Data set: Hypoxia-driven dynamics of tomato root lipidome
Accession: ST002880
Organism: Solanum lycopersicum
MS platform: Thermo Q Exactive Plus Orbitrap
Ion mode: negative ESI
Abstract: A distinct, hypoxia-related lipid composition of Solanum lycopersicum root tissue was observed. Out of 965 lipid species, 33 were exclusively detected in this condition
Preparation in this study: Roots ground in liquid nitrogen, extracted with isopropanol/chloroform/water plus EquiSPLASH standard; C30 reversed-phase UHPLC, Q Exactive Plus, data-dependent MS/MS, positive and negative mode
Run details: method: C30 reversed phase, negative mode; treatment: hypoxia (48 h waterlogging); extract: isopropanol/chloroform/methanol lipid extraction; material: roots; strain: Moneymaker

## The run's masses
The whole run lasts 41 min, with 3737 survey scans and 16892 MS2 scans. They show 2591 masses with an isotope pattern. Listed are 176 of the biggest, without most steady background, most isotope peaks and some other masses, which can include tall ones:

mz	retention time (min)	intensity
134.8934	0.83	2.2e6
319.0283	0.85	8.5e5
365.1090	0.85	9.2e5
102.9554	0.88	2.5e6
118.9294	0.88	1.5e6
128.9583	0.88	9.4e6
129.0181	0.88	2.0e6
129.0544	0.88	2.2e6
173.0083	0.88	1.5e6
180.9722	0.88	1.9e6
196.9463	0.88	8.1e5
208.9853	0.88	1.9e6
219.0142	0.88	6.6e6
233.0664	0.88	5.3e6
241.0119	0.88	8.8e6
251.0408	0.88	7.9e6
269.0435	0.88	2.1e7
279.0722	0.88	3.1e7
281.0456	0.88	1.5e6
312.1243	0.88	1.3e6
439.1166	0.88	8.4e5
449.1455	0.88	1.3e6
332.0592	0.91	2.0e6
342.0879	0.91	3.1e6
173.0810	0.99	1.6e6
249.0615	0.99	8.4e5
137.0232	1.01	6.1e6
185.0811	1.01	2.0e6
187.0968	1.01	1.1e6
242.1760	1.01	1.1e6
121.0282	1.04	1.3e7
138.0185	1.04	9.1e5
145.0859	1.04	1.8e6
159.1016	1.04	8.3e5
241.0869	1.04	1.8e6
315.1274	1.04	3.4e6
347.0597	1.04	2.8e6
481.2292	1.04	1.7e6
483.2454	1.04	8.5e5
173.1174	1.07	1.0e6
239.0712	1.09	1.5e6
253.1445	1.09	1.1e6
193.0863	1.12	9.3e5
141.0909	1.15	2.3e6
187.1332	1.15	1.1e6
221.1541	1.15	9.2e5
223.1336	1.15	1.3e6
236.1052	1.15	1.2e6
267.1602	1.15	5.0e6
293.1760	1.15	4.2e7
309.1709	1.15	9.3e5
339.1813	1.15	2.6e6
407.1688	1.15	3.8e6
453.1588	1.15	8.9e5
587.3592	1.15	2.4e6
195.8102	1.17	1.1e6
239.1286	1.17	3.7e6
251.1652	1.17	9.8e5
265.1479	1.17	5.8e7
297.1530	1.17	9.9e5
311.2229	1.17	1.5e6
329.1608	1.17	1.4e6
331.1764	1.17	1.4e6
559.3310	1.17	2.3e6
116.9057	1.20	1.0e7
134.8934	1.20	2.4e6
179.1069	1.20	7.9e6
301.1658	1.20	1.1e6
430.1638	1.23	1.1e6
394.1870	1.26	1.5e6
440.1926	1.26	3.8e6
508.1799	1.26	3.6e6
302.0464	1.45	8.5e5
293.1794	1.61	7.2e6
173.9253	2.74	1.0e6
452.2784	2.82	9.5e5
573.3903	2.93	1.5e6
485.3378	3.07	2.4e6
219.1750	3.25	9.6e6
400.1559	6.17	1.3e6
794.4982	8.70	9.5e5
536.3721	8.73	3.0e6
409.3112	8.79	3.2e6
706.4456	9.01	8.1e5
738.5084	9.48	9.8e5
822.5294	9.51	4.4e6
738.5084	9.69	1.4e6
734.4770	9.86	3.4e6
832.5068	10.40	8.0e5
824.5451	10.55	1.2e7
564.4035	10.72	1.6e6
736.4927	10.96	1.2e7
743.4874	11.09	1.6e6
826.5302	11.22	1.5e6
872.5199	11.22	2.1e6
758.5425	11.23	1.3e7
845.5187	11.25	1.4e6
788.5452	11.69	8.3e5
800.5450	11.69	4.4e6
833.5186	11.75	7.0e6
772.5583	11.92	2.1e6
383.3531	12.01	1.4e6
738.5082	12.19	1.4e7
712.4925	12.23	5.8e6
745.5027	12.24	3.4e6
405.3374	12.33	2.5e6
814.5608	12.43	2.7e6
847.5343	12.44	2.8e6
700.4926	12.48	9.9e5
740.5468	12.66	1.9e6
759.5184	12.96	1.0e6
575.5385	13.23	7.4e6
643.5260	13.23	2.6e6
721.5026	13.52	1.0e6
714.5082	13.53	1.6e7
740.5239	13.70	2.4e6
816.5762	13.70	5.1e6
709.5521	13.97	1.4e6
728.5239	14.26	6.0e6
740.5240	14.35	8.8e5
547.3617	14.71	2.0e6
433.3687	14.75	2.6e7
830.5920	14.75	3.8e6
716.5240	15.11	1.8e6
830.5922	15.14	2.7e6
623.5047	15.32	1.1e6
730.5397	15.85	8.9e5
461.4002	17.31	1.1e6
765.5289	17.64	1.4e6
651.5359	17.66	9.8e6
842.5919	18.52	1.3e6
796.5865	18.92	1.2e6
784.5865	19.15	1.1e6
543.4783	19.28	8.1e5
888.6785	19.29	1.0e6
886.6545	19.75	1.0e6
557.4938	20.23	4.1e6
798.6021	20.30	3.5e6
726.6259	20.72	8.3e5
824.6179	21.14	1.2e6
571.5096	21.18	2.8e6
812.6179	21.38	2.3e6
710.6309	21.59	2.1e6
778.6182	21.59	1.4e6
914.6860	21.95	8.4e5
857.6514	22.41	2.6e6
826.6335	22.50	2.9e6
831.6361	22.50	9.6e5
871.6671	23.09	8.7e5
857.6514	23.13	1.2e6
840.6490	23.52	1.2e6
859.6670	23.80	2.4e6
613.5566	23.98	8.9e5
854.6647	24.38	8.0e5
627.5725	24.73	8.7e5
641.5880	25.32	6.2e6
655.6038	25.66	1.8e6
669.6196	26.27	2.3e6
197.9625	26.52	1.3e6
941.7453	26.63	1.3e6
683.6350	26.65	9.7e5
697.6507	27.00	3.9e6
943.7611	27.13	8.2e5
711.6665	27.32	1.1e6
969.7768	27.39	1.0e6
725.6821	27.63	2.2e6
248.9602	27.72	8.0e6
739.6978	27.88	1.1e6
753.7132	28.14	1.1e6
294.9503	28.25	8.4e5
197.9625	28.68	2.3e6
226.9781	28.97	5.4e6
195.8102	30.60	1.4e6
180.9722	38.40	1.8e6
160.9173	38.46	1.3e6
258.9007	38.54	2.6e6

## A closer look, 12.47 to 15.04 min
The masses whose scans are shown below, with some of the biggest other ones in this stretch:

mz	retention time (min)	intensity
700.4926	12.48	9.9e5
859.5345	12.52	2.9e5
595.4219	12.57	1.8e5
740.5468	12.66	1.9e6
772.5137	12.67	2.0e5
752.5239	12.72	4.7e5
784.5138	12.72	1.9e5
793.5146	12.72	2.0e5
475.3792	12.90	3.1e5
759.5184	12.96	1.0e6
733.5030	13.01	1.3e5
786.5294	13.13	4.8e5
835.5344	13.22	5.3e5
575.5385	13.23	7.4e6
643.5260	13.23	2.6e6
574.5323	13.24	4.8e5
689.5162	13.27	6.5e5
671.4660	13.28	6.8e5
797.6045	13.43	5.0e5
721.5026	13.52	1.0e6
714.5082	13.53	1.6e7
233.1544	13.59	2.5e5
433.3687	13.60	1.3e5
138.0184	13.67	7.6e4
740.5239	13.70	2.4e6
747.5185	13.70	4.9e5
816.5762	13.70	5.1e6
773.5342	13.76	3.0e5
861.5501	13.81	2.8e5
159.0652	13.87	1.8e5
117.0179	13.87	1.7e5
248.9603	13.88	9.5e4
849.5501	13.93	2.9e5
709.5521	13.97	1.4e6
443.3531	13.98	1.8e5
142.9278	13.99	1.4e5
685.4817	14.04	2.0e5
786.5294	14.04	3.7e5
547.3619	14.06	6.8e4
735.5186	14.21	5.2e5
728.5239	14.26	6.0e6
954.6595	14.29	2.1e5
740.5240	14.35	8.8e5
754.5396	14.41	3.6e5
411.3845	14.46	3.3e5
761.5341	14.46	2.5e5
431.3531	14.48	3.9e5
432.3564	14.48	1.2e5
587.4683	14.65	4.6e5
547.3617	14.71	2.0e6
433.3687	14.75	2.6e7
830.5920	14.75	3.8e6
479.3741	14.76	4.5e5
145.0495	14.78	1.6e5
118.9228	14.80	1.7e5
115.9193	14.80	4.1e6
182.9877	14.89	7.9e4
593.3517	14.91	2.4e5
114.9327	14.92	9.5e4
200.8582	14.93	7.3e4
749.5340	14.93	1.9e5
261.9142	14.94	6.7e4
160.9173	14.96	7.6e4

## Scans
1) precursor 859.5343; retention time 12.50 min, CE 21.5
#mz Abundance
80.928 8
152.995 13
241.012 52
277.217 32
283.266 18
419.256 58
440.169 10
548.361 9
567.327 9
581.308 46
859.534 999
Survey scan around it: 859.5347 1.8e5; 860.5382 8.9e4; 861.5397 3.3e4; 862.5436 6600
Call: Ion formula C45H80O13P-; adduct and structure open. Class: Glycerophospholipids.
Annotated peaks:
  859.534 = C45H80O13P- precursor
  581.308 = C27H50O11P-
  419.256 = C21H40O6P-
  277.217 = C18H29O2-
  241.012 = C6H10O8P-
  152.995 = C3H6O5P-

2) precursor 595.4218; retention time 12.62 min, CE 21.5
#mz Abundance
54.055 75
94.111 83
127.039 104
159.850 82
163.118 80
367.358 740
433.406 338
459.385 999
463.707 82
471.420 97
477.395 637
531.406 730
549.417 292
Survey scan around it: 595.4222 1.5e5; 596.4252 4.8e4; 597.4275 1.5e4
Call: Ion formula C34H59O8-; adduct and structure open.
Annotated peaks:
  549.417 = C33H57O6- (CH2O2 lost)
  531.406 = C33H55O5- (CH2O2 + H2O lost)
  477.395 = C30H53O4-
  471.420 = C32H55O2-
  459.385 = C30H51O3-
  433.406 = C29H53O2-
  367.358 = C24H47O2-

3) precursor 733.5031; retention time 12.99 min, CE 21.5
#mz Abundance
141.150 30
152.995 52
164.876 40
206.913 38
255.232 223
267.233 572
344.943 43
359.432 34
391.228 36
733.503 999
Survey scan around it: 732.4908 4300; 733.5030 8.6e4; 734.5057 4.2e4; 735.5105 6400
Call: Lipid: PG 16:0_17:1 (C39H75O10P, [M-H]-).
Annotated peaks:
  733.503 = C39H74O10P- precursor
  391.228 = C26H31O3-
  267.233 = C17H31O2-
  255.232 = C16H31O2-
  152.995 = C3H6O5P-

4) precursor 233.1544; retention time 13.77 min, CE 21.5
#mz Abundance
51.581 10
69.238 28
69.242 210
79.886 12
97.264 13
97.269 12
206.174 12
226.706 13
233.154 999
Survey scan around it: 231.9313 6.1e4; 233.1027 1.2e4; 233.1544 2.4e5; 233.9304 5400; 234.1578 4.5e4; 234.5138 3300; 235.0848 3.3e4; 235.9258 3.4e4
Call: Ion formula probably C15H21O2-. A better scan would help confirm this.

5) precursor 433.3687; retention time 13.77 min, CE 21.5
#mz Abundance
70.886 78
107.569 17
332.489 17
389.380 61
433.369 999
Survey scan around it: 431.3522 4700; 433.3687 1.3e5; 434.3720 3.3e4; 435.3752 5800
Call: Ion formula C28H49O3-; adduct and structure open.

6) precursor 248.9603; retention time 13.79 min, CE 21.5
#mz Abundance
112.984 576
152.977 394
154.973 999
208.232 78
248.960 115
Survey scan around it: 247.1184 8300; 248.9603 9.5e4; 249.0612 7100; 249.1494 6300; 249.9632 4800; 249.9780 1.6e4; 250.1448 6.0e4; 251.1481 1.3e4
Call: Likely inorganic or metal-containing ion.

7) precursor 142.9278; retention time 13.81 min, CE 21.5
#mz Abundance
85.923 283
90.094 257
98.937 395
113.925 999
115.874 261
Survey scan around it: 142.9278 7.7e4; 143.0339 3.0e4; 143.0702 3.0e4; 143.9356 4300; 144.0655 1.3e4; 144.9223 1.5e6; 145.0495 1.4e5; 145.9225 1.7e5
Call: Likely inorganic or metal-containing ion.

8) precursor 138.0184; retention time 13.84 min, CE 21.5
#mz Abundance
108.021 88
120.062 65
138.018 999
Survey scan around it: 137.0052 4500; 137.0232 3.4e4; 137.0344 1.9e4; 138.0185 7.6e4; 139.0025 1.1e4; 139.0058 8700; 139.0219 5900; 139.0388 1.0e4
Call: Likely inorganic or metal-containing ion. A better scan would help confirm this.

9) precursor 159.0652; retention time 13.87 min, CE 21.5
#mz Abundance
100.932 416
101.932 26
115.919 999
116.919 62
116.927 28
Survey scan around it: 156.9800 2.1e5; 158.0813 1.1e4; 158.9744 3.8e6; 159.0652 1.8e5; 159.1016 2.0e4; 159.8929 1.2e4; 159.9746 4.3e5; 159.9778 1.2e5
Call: Likely inorganic or metal-containing ion. The spectrum may be mixed.

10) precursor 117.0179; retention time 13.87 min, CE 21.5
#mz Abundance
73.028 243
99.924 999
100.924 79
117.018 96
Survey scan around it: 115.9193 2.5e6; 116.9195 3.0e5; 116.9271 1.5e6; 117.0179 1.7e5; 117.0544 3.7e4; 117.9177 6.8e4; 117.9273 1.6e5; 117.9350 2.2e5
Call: Likely inorganic or metal-containing ion. The spectrum may be mixed.

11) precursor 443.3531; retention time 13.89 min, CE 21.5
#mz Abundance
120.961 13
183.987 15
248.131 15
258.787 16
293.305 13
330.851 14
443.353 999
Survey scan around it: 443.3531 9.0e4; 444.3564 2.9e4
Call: Ion formula probably C29H47O3-. A better scan would help confirm this.

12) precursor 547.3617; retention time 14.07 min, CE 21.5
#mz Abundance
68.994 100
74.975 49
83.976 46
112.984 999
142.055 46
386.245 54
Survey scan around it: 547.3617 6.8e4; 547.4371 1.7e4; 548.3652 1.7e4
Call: Ion formula probably C30H50F3O5-. This ion alone may not settle the call.

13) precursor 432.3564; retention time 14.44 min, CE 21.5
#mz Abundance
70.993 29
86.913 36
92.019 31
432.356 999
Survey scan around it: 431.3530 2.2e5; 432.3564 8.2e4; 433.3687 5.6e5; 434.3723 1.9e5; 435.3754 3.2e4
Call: Ion formula probably C28H47O3-. What was isolated is the M+1 isotope of that ion.

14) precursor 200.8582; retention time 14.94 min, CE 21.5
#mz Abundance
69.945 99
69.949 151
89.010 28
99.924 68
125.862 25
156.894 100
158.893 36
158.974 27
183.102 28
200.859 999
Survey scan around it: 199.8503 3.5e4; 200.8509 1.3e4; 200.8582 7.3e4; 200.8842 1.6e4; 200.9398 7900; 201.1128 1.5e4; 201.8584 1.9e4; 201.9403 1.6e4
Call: Likely inorganic or metal-containing ion.

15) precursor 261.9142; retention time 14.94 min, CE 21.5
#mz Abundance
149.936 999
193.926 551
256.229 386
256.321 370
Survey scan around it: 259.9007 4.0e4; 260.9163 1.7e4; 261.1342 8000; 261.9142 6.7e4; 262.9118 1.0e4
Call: Likely inorganic or metal-containing ion. A better scan would help confirm this.

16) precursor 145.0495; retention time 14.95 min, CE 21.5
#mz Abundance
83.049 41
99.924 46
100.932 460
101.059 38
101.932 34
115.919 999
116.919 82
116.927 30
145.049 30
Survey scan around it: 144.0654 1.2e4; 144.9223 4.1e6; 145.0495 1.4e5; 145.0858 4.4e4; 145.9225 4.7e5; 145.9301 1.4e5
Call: Likely inorganic or metal-containing ion. The spectrum may be mixed.

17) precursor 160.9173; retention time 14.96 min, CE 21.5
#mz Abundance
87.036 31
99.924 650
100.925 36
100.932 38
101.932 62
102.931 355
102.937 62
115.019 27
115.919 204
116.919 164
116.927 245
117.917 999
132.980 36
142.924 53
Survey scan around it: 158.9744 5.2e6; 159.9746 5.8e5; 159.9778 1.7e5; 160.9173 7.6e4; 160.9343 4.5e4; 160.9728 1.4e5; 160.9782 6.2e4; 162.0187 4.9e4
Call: Likely inorganic or metal-containing ion. The spectrum may be mixed.

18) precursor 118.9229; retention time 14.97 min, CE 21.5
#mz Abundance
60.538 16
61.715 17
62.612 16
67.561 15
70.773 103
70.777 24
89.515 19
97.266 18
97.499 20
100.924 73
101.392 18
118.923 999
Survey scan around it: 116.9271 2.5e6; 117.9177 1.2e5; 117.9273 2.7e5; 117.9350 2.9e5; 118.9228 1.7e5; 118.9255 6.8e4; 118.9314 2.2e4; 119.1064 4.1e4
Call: Likely inorganic or metal-containing ion. A better scan would help confirm this. The spectrum may be mixed.

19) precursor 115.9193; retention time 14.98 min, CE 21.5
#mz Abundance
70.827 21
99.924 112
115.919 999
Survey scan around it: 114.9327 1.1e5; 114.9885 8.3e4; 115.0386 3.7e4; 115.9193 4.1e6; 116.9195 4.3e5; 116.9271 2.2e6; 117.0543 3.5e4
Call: Likely inorganic or metal-containing ion. A better scan would help confirm this.

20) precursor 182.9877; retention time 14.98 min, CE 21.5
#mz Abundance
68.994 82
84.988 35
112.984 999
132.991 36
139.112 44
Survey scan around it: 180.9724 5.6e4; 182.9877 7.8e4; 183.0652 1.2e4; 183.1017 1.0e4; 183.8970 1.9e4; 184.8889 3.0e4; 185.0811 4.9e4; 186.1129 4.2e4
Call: Likely inorganic or metal-containing ion. A better scan would help confirm this.

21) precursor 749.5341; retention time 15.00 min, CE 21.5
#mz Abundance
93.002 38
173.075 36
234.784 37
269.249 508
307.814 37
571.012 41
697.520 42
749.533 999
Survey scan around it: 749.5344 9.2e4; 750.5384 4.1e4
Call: Ion formula probably C40H78O10P-.
Annotated peaks:
  749.533 = C40H78O10P- precursor
  269.249 = C17H33O2-

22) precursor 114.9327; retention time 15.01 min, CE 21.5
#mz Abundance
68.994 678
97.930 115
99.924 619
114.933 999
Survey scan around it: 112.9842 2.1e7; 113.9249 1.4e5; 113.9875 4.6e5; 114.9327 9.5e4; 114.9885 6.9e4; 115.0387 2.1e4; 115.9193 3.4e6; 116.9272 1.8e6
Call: Likely inorganic or metal-containing ion. A better scan would help confirm this.

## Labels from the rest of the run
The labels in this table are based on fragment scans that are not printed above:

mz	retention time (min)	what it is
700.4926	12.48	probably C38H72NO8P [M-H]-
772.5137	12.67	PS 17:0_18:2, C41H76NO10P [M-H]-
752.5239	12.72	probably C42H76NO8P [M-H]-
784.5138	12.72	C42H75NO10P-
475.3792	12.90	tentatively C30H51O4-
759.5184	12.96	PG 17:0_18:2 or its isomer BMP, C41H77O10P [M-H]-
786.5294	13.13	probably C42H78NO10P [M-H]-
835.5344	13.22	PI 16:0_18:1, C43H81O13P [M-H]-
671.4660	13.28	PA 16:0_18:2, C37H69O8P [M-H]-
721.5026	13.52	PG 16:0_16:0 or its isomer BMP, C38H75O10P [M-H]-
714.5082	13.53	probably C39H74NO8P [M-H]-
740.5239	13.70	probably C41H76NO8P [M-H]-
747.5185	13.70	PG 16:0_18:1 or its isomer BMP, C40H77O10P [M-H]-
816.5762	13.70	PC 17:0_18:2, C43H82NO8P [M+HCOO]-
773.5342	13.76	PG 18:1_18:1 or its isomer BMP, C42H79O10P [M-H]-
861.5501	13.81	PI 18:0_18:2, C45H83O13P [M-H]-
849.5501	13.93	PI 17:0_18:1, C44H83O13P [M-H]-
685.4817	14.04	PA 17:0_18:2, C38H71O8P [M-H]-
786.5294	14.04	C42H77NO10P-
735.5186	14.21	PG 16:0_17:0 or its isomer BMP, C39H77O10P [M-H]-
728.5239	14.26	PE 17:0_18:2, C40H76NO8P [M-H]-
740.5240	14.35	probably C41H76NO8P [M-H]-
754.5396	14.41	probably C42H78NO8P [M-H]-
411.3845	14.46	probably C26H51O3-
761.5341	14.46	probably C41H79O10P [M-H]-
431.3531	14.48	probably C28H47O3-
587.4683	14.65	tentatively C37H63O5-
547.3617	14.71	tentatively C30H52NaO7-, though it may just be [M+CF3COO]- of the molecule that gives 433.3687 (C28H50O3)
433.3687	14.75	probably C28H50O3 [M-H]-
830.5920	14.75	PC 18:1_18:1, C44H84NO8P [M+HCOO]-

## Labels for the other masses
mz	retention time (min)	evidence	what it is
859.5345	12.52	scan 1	C45H80O13P-
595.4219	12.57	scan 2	C34H59O8-
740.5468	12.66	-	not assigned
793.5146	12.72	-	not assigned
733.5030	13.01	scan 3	PG 16:0_17:1 or its isomer BMP, C39H75O10P [M-H]-
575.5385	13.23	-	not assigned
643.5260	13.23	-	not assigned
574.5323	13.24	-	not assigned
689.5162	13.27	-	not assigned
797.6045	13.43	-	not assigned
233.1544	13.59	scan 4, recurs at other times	tentatively C15H21O2- (perhaps background, or a peak's tail)
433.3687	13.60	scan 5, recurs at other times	probably C28H49O3- (perhaps background, or a peak's tail)
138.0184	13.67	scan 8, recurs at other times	probably an inorganic or metal-containing ion (perhaps background, or a peak's tail)
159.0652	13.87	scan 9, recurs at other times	probably an inorganic or metal-containing ion (perhaps background, or a peak's tail)
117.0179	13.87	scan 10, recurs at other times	probably an inorganic or metal-containing ion (perhaps background, or a peak's tail)
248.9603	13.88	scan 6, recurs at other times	probably an inorganic or metal-containing ion (perhaps background, or a peak's tail)
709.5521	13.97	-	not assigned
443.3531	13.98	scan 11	tentatively C29H47O3-
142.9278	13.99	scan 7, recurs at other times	probably an inorganic or metal-containing ion (perhaps background, or a peak's tail)
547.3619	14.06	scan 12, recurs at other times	tentatively C30H50F3O5- (perhaps background, or a peak's tail)
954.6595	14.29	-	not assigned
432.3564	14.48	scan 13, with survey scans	probably an isotope peak of 431.3531
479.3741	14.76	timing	probably [M+HCOO]- of the molecule that gives 433.3687 (C28H50O3)
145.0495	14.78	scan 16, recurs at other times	probably an inorganic or metal-containing ion (perhaps background, or a peak's tail)
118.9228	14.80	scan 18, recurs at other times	probably an inorganic or metal-containing ion (perhaps background, or a peak's tail)
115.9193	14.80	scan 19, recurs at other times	probably an inorganic or metal-containing ion (perhaps background, or a peak's tail)
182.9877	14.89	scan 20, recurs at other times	probably an inorganic or metal-containing ion (perhaps background, or a peak's tail)
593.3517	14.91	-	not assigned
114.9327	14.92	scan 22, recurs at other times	probably an inorganic or metal-containing ion (perhaps background, or a peak's tail)
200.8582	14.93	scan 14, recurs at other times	probably an inorganic or metal-containing ion (perhaps background, or a peak's tail)
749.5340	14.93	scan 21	tentatively C40H78O10P-
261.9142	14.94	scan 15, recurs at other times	probably an inorganic or metal-containing ion (perhaps background, or a peak's tail)
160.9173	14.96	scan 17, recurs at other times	probably an inorganic or metal-containing ion (perhaps background, or a peak's tail)

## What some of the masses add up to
- At 14.75 min, 2 masses probably come from one molecule, C28H50O3: 433.3687 [M-H]- and 479.3741 [M+HCOO]-.